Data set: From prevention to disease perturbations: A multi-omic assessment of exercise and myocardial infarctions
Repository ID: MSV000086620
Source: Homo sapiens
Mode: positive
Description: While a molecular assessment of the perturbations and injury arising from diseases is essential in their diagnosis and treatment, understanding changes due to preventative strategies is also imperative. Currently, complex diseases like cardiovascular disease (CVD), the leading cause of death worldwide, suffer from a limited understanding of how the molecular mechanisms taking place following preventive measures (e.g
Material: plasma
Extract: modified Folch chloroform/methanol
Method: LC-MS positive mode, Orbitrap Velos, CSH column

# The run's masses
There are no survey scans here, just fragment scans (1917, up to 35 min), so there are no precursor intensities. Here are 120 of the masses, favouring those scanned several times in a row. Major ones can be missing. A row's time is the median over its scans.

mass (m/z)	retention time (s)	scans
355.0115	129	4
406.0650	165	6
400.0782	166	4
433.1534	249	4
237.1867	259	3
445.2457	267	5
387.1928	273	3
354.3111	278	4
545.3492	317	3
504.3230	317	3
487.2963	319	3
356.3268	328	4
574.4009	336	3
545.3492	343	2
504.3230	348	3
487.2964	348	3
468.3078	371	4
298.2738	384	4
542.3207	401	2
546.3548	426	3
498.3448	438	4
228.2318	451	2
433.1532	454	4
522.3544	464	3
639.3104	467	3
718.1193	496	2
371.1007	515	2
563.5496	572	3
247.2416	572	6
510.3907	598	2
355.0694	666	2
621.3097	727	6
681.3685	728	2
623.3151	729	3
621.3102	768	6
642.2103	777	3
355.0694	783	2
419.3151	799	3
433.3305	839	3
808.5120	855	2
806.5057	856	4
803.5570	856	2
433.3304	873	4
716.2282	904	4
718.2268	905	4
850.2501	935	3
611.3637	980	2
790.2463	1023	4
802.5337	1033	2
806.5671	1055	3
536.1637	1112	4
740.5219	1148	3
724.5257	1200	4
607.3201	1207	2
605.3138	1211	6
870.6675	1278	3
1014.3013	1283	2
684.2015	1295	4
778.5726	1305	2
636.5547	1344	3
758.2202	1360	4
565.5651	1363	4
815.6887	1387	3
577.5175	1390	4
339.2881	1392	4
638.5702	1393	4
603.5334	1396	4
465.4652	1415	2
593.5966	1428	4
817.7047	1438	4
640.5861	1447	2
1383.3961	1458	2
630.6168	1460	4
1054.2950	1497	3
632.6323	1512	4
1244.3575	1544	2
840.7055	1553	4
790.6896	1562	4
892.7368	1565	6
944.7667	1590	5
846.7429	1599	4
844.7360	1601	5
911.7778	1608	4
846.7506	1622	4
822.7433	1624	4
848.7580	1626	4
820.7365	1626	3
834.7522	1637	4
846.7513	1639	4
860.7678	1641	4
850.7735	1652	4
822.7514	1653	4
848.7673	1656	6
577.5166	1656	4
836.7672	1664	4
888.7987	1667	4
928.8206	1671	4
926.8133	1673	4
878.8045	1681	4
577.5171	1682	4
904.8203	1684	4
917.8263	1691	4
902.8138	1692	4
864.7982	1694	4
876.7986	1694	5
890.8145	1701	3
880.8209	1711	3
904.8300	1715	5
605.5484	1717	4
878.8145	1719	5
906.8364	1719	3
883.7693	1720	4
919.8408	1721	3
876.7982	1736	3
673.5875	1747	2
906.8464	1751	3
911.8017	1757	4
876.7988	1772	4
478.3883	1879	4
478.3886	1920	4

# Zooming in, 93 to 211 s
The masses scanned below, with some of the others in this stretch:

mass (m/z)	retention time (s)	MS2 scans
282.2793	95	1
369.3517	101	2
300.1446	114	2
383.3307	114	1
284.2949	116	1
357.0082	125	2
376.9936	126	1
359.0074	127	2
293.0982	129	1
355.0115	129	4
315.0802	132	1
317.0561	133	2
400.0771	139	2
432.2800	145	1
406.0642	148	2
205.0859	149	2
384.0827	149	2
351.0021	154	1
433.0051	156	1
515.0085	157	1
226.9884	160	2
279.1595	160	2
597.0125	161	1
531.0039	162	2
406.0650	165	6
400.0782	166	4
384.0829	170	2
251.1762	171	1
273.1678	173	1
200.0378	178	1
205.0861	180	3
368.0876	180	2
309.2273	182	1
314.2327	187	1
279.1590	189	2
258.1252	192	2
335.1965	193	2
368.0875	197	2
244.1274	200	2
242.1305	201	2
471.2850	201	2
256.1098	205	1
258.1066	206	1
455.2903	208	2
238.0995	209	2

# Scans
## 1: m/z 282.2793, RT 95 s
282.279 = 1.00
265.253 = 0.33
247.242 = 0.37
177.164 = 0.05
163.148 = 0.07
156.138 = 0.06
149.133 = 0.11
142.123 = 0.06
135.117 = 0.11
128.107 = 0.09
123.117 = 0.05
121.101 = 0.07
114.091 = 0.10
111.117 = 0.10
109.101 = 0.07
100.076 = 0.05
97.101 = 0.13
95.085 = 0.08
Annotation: Tentatively the lipid FA 18:1 amide (C18H35NO, [M+H]+).
Peak formulas, by exact mass: 95.085 = C7H11+ (C11H25NO lost) | 97.101 = C7H13+ (C11H23NO lost) | 100.076 = C5H10NO+ (C13H26 lost) | 109.101 = C8H13+ (C10H23NO lost) | 111.117 = C8H15+ (C10H21NO lost) | 114.091 = C6H12NO+ (C12H24 lost) | 121.101 = C9H13+ | 123.117 = C9H15+ (C9H21NO lost) | 128.107 = C7H14NO+ (C11H22 lost) | 135.117 = C10H15+ | 142.123 = C8H16NO+ (C10H20 lost) | 149.133 = C11H17+ | 156.138 = C9H18NO+ (C9H18 lost) | 247.242 = C18H31+ (H2O + NH3 lost) | 265.253 = C18H33O+ (NH3 lost) | 282.279 = C18H36NO+ (precursor)

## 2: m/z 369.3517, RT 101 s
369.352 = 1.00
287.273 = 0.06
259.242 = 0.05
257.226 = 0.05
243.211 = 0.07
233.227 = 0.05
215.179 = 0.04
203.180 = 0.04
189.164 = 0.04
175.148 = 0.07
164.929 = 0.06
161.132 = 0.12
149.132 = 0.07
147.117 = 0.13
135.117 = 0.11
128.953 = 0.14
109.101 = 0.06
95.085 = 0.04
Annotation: [M+H-H2O]+ of C27H46O; best candidate, uncertain: Cholesterol, CC(C)CCCC(C)C1CCC2C3CC=C4CC(O)CCC4(C)C3CCC12C. Likely class: Steroids and steroid derivatives.
Peak formulas, by exact mass: 95.085 = C7H11+ | 109.101 = C8H13+ | 135.117 = C10H15+ | 147.117 = C11H15+ | 149.132 = C11H17+ | 161.132 = C12H17+ | 175.148 = C13H19+ (C14H26 lost) | 189.164 = C14H21+ (C13H24 lost) | 203.180 = C15H23+ (C12H22 lost) | 215.179 = C16H23+ (C11H22 lost) | 233.227 = C17H29+ (C10H16 lost) | 243.211 = C18H27+ (C9H18 lost) | 257.226 = C19H29+ (C8H16 lost) | 259.242 = C19H31+ (C8H14 lost) | 287.273 = C21H35+ (C6H10 lost) | 369.352 = C27H45+ (precursor)
Candidates for C27H46O [M+H-H2O]+, with the chance of each: Cholesterol, CC(C)CCCC(C)C1CCC2C3CC=C4CC(O)CCC4(C)C3CCC12C: 0.60 | something else: 0.40

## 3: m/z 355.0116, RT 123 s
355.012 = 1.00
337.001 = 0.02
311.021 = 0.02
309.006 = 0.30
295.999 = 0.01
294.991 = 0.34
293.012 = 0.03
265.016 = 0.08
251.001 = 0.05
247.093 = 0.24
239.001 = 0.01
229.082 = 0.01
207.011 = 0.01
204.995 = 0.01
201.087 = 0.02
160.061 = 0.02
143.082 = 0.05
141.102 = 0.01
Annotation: Precursor loses CH2O2 to 309.006, C2H4O2 to 294.991. Low-mass fragments fit 143.082 C6H11N2O2+. No confident formula. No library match.

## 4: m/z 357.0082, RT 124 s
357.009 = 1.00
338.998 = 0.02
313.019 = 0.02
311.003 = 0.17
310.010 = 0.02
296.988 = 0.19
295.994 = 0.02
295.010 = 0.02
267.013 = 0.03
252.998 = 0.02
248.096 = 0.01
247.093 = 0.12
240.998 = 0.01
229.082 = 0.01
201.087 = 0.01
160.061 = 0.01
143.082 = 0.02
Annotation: Precursor loses CH2O2 to 311.003, C2H4O2 to 296.988. Low-mass fragments fit 143.082 C6H11N2O2+. No confident formula. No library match.

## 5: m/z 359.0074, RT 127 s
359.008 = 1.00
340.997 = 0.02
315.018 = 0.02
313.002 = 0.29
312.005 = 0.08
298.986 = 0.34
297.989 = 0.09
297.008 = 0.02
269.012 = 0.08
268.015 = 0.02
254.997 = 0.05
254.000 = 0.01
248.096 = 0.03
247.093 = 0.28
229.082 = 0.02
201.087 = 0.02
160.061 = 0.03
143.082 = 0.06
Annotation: Precursor loses CH2O2 to 313.002, C2H4O2 to 298.986. Low-mass fragments fit 143.082 C6H11N2O2+. No confident formula. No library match.

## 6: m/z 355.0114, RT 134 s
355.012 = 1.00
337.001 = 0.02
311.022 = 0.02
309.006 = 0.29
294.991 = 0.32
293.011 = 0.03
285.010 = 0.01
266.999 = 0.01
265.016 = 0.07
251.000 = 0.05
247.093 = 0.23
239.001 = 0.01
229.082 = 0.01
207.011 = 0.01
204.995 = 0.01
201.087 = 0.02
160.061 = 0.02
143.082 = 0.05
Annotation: Precursor loses CH2O2 to 309.006, C2H4O2 to 294.991. Low-mass fragments fit 143.082 C6H11N2O2+. No confident formula. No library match.

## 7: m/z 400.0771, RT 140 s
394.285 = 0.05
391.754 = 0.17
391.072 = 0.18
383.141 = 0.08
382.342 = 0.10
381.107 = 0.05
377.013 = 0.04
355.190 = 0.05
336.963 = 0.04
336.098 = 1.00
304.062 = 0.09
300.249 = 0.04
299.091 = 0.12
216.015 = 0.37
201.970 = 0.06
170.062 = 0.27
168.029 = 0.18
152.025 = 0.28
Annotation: Composition C16H16F2N3O5S+; not identified further. A better scan would help confirm this.

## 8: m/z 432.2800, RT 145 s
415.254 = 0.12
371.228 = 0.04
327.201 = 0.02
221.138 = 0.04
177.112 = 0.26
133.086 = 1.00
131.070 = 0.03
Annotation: Best structure, with high confidence: Nonaethylene glycol, OCCOCCOCCOCCOCCOCCOCCOCCOCCO (C18H38O10, [M+NH4]+). Likely class: Organooxygen compounds.
Peak formulas, by exact mass: 133.086 = C6H13O3+ | 177.112 = C8H17O4+ | 221.138 = C10H21O5+ | 415.254 = C18H39O10+ (NH3 lost)
Candidates for C18H38O10 [M+NH4]+, with the chance of each: Nonaethylene glycol, OCCOCCOCCOCCOCCOCCOCCOCCOCCO: 0.92 | something else: 0.08

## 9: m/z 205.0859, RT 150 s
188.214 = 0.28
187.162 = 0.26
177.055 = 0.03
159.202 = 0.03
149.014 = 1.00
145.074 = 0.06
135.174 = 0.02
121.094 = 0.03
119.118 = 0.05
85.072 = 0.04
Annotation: Ion formula probably C12H13O3+. A better scan would help confirm this. Some main peaks are unassigned, so the spectrum may be mixed.

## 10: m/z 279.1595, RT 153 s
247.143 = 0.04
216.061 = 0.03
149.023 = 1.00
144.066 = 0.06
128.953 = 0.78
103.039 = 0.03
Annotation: Likely formula C16H22O4 ([M+H]+, ion C16H23O4+). Likely class: Benzene and substituted derivatives. A better scan would help confirm this.
Peak formulas, by exact mass: 149.023 = C8H5O3+ (C8H18O lost)
Candidates for C16H22O4 [M+H]+, with the chance of each: Dibutyl phthalate, CCCCOC(=O)c1ccccc1C(=O)OCCCC: 0.22 | Diisobutyl phthalate, CC(C)COC(=O)c1ccccc1C(=O)OCC(C)C: 0.04 | Octyl hydrogen phthalate, CCCCCCCCOC(=O)c1ccccc1C(=O)O: 0.04 | something else: 0.70

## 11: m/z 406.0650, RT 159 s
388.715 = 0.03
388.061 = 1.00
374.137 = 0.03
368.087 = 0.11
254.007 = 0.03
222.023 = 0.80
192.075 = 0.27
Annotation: Composition C16H15F2N3NaO4S+; not identified further. A better scan would help confirm this.

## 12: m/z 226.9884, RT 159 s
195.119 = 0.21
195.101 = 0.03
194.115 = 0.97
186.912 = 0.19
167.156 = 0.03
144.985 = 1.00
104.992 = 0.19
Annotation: Reads as salt cluster ion (C4H7O5Na4+). A better scan would help confirm this.

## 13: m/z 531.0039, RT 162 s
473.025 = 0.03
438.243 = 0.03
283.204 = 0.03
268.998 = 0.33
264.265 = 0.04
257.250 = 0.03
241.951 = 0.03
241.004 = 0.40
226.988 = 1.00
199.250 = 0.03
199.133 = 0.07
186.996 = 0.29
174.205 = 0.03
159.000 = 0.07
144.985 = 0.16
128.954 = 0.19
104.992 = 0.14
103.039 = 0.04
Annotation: Likely inorganic or metal-containing ion. A better scan would help confirm this.

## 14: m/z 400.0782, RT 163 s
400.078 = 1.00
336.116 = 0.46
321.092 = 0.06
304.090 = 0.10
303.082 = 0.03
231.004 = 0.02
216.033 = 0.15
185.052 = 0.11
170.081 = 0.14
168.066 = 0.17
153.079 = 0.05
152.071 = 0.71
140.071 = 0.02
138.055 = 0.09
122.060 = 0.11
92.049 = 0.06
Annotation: [M+H]+ of C16H15F2N3O5S, probably COc1ccnc(CS(=O)(=O)c2nc3ccc(OC(F)F)cc3[nH]2)c1OC. Likely class: Benzimidazoles.
Peak formulas, by exact mass: 92.049 = C6H6N+ | 122.060 = C7H8NO+ | 152.071 = C8H10NO2+ | 185.052 = C8H7F2N2O+ | 304.090 = C15H12F2N3O2+ (CH4O3S lost) | 336.116 = C16H16F2N3O3+ (O2S lost) | 400.078 = C16H16F2N3O5S+ (precursor)
Candidates for C16H15F2N3O5S [M+H]+, with the chance of each: COc1ccnc(CS(=O)(=O)c2nc3ccc(OC(F)F)cc3[nH]2)c1OC: 0.80 | something else: 0.20

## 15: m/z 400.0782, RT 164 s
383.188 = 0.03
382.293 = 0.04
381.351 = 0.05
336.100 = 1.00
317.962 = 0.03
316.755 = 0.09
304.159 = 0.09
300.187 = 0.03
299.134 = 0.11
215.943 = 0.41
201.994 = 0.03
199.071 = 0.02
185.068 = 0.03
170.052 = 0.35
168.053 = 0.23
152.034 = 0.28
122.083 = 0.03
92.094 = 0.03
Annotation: [M+H]+ of C16H15F2N3O5S, probably COc1ccnc(CS(=O)(=O)c2nc3ccc(OC(F)F)cc3[nH]2)c1OC. Likely class: Benzimidazoles. A better scan would help confirm this.
Peak formulas, by exact mass: 170.052 = C7H6F2N3+ | 336.100 = C15H15FN3O5+ (CHFS lost)
Candidates for C16H15F2N3O5S [M+H]+, with the chance of each: COc1ccnc(CS(=O)(=O)c2nc3ccc(OC(F)F)cc3[nH]2)c1OC: 0.77 | something else: 0.23

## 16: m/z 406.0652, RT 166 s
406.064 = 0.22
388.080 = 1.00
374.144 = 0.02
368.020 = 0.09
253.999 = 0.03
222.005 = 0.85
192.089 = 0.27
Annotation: Composition C16H15F2N3NaO4S+; not identified further. Likely class: Benzimidazoles. A better scan would help confirm this.
Peak formulas, by exact mass: 192.089 = C10H12N2O2+• | 406.064 = C16H15F2N3NaO4S+ (precursor)

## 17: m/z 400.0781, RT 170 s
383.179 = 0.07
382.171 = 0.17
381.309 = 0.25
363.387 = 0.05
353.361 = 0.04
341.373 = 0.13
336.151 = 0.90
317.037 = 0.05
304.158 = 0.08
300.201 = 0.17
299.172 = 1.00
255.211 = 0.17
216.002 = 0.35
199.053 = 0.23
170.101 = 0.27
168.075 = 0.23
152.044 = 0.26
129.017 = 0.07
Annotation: Composition C16H16F2N3O5S+; not identified further. A better scan would help confirm this.

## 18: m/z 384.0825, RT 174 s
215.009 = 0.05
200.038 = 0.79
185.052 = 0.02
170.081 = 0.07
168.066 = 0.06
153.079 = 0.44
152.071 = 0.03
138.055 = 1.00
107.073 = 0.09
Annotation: [M+H]+ of Pantoprazole (C16H15F2N3O4S); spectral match. COc1ccnc(C[S+]([O-])c2nc3cc(OC(F)F)ccc3[nH]2)c1OC. (Organoheterocyclic compounds / Benzimidazoles).
Peak formulas, by exact mass: 153.079 = C8H11NO2+• | 185.052 = C8H7F2N2O+ (C8H9NO3S lost)

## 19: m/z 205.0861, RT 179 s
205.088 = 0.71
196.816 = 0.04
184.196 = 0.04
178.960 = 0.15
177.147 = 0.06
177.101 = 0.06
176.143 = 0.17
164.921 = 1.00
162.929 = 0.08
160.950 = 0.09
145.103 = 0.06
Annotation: Ion formula probably C12H13O3+. A better scan would help confirm this.

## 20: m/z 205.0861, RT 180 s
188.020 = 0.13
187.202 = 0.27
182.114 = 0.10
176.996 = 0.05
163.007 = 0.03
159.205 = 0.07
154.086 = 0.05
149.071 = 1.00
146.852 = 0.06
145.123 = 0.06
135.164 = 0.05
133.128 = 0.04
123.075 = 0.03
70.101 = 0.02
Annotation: Ion formula probably C12H13O3+. A better scan would help confirm this. Some main peaks are unassigned, so the spectrum may be mixed.

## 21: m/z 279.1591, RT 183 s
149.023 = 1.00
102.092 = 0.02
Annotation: Likely formula C16H22O4 ([M+H]+, ion C16H23O4+). Likely class: Benzene and substituted derivatives.
Peak formulas, by exact mass: 149.023 = C8H5O3+ (C8H18O lost)
Candidates for C16H22O4 [M+H]+, with the chance of each: Dibutyl phthalate, CCCCOC(=O)c1ccccc1C(=O)OCCCC: 0.27 | Octyl hydrogen phthalate, CCCCCCCCOC(=O)c1ccccc1C(=O)O: 0.06 | Diisobutyl phthalate, CC(C)COC(=O)c1ccccc1C(=O)OCC(C)C: 0.06 | something else: 0.61

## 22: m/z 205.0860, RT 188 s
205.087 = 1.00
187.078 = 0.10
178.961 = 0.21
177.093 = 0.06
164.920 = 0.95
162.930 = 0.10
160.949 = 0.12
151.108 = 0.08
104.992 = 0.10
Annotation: Likely inorganic or metal-containing ion.

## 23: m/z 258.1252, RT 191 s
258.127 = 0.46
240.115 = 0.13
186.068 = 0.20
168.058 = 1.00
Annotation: Likely formula C13H20ClNO2 ([M+H]+, ion C13H21ClNO2+). Likely class: Benzene and substituted derivatives.
Peak formulas, by exact mass: 168.058 = C9H11ClN+ (C4H10O2 lost) | 186.068 = C9H13ClNO+ (C4H8O lost) | 240.115 = C13H19ClNO+ (H2O lost) | 258.127 = C13H21ClNO2+ (precursor)
Candidates for C13H20ClNO2 [M+H]+, with the chance of each: CC(NC(C)(C)CO)C(O)c1ccc(Cl)cc1: 0.15 | CC(NC(C)(C)CO)C(O)c1cccc(Cl)c1: 0.13 | something else: 0.72

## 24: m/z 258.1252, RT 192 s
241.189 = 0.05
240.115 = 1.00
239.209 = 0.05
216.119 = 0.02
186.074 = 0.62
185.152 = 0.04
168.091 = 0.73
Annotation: Composition C13H21ClNO2+; not identified further. A better scan would help confirm this.

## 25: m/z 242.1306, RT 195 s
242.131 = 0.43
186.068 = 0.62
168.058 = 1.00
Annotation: [M+H]+ of C13H20ClNO, probably threo-Dihydrobupropion, CC(NC(C)(C)C)C(O)c1cccc(Cl)c1. Likely class: Benzene and substituted derivatives.
Peak formulas, by exact mass: 168.058 = C9H11ClN+ (C4H10O lost) | 186.068 = C9H13ClNO+ (C4H8 lost) | 242.131 = C13H21ClNO+ (precursor)
Candidates for C13H20ClNO [M+H]+, with the chance of each: threo-Dihydrobupropion, CC(NC(C)(C)C)C(O)c1cccc(Cl)c1: 0.74 | 2-[tert-butyl(methyl)amino]-1-(2-chlorophenyl)ethanol, CN(CC(O)c1ccccc1Cl)C(C)(C)C (in silico): 0.03 | something else: 0.23

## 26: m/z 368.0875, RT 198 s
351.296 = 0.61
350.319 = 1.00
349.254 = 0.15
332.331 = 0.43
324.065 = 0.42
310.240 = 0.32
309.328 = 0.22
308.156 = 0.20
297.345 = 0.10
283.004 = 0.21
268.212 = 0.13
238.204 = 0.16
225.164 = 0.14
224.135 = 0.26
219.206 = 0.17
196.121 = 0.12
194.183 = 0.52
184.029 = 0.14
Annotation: Composition C16H16F2N3O3S+; not identified further. A better scan would help confirm this. Some main peaks are unassigned, so the spectrum may be mixed.

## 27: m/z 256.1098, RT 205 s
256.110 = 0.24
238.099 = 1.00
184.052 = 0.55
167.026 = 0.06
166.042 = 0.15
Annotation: Neutral formula C13H18ClNO2 ([M+H]+); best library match Radafaxine, SMILES CC1NC(C)(C)COC1(O)c1cccc(Cl)c1. The isomer hydroxybupropion (CC(NC(C)(C)CO)C(=O)c1cccc(Cl)c1) fits about as well. Class: Organoheterocyclic compounds / Oxazinanes.
Peak formulas, by exact mass: 166.042 = C9H9ClN+ (C4H10O2 lost) | 167.026 = C9H8ClO+ (C4H11NO lost) | 184.052 = C9H11ClNO+ (C4H8O lost) | 238.099 = C13H17ClNO+ (H2O lost) | 256.110 = C13H19ClNO2+ (precursor)

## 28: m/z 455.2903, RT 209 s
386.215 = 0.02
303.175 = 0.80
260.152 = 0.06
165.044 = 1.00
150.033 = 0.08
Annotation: Ion formula probably C27H39N2O4+.

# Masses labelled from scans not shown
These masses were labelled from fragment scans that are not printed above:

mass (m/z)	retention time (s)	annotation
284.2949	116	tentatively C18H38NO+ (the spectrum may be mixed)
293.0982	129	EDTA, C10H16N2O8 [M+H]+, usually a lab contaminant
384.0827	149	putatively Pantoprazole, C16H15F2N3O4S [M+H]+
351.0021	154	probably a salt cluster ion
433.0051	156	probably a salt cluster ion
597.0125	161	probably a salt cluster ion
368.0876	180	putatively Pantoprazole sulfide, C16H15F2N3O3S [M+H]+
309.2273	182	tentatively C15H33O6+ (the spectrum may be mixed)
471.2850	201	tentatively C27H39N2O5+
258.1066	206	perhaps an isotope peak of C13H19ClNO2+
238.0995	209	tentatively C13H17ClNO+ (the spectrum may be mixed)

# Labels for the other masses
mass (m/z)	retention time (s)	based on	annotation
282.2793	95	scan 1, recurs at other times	tentatively FA 18:1 amide, C18H35NO [M+H]+, usually a lab contaminant (perhaps background, or a peak's tail)
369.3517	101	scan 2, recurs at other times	tentatively Cholesterol, C27H46O [M+H-H2O]+ (perhaps background, or a peak's tail)
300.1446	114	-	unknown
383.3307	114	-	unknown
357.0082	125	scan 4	unknown
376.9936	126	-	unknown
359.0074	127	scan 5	unknown
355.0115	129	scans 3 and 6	unknown
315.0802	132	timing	probably [M+Na]+ of the molecule that gives 293.0982 (EDTA), usually a lab contaminant
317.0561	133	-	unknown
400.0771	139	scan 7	probably C16H16F2N3O5S+
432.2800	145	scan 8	Nonaethylene glycol, C18H38O10 [M+NH4]+, usually a lab contaminant
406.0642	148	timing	probably [M+Na]+ of the molecule that gives 384.0827 (putatively Pantoprazole)
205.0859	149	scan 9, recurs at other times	tentatively C12H13O3+ (the spectrum may be mixed) (perhaps background, or a peak's tail)
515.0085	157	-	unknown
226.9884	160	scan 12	probably a salt cluster ion
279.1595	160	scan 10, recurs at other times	probably C16H22O4 [M+H]+ (perhaps background, or a peak's tail)
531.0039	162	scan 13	probably an inorganic or metal-containing ion
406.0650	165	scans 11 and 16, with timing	probably [M+Na]+ of the molecule that gives 384.0829 (putatively Pantoprazole)
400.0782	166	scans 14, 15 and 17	likely COc1ccnc(CS(=O)(=O)c2nc3ccc(OC(F)F)cc3[nH]2)c1OC, C16H15F2N3O5S [M+H]+
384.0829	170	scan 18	putatively Pantoprazole, C16H15F2N3O4S [M+H]+
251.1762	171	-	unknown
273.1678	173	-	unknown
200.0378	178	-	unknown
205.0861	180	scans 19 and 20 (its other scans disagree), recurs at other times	tentatively C12H13O3+ (perhaps background, or a peak's tail)
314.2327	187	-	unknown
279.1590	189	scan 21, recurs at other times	probably C16H22O4 [M+H]+ (perhaps background, or a peak's tail)
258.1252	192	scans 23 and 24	probably C13H20ClNO2 [M+H]+
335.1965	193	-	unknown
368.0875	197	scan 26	probably C16H16F2N3O3S+ (the spectrum may be mixed)
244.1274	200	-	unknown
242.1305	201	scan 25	likely threo-Dihydrobupropion, C13H20ClNO [M+H]+
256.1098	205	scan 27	putatively Radafaxine or an isomer, C13H18ClNO2 [M+H]+
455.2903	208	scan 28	tentatively C27H39N2O4+

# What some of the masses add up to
- At 129 s, 2 masses probably come from one molecule, EDTA (C10H16N2O8), usually a lab contaminant: 293.0982 [M+H]+ and 315.0802 [M+Na]+.
- At 149 s, 2 masses probably come from one molecule, putatively Pantoprazole (C16H15F2N3O4S): 384.0827 [M+H]+ and 406.0642 [M+Na]+.
- At 170 s, 2 masses probably come from one molecule, putatively Pantoprazole (C16H15F2N3O4S): 384.0829 [M+H]+ and 406.0650 [M+Na]+.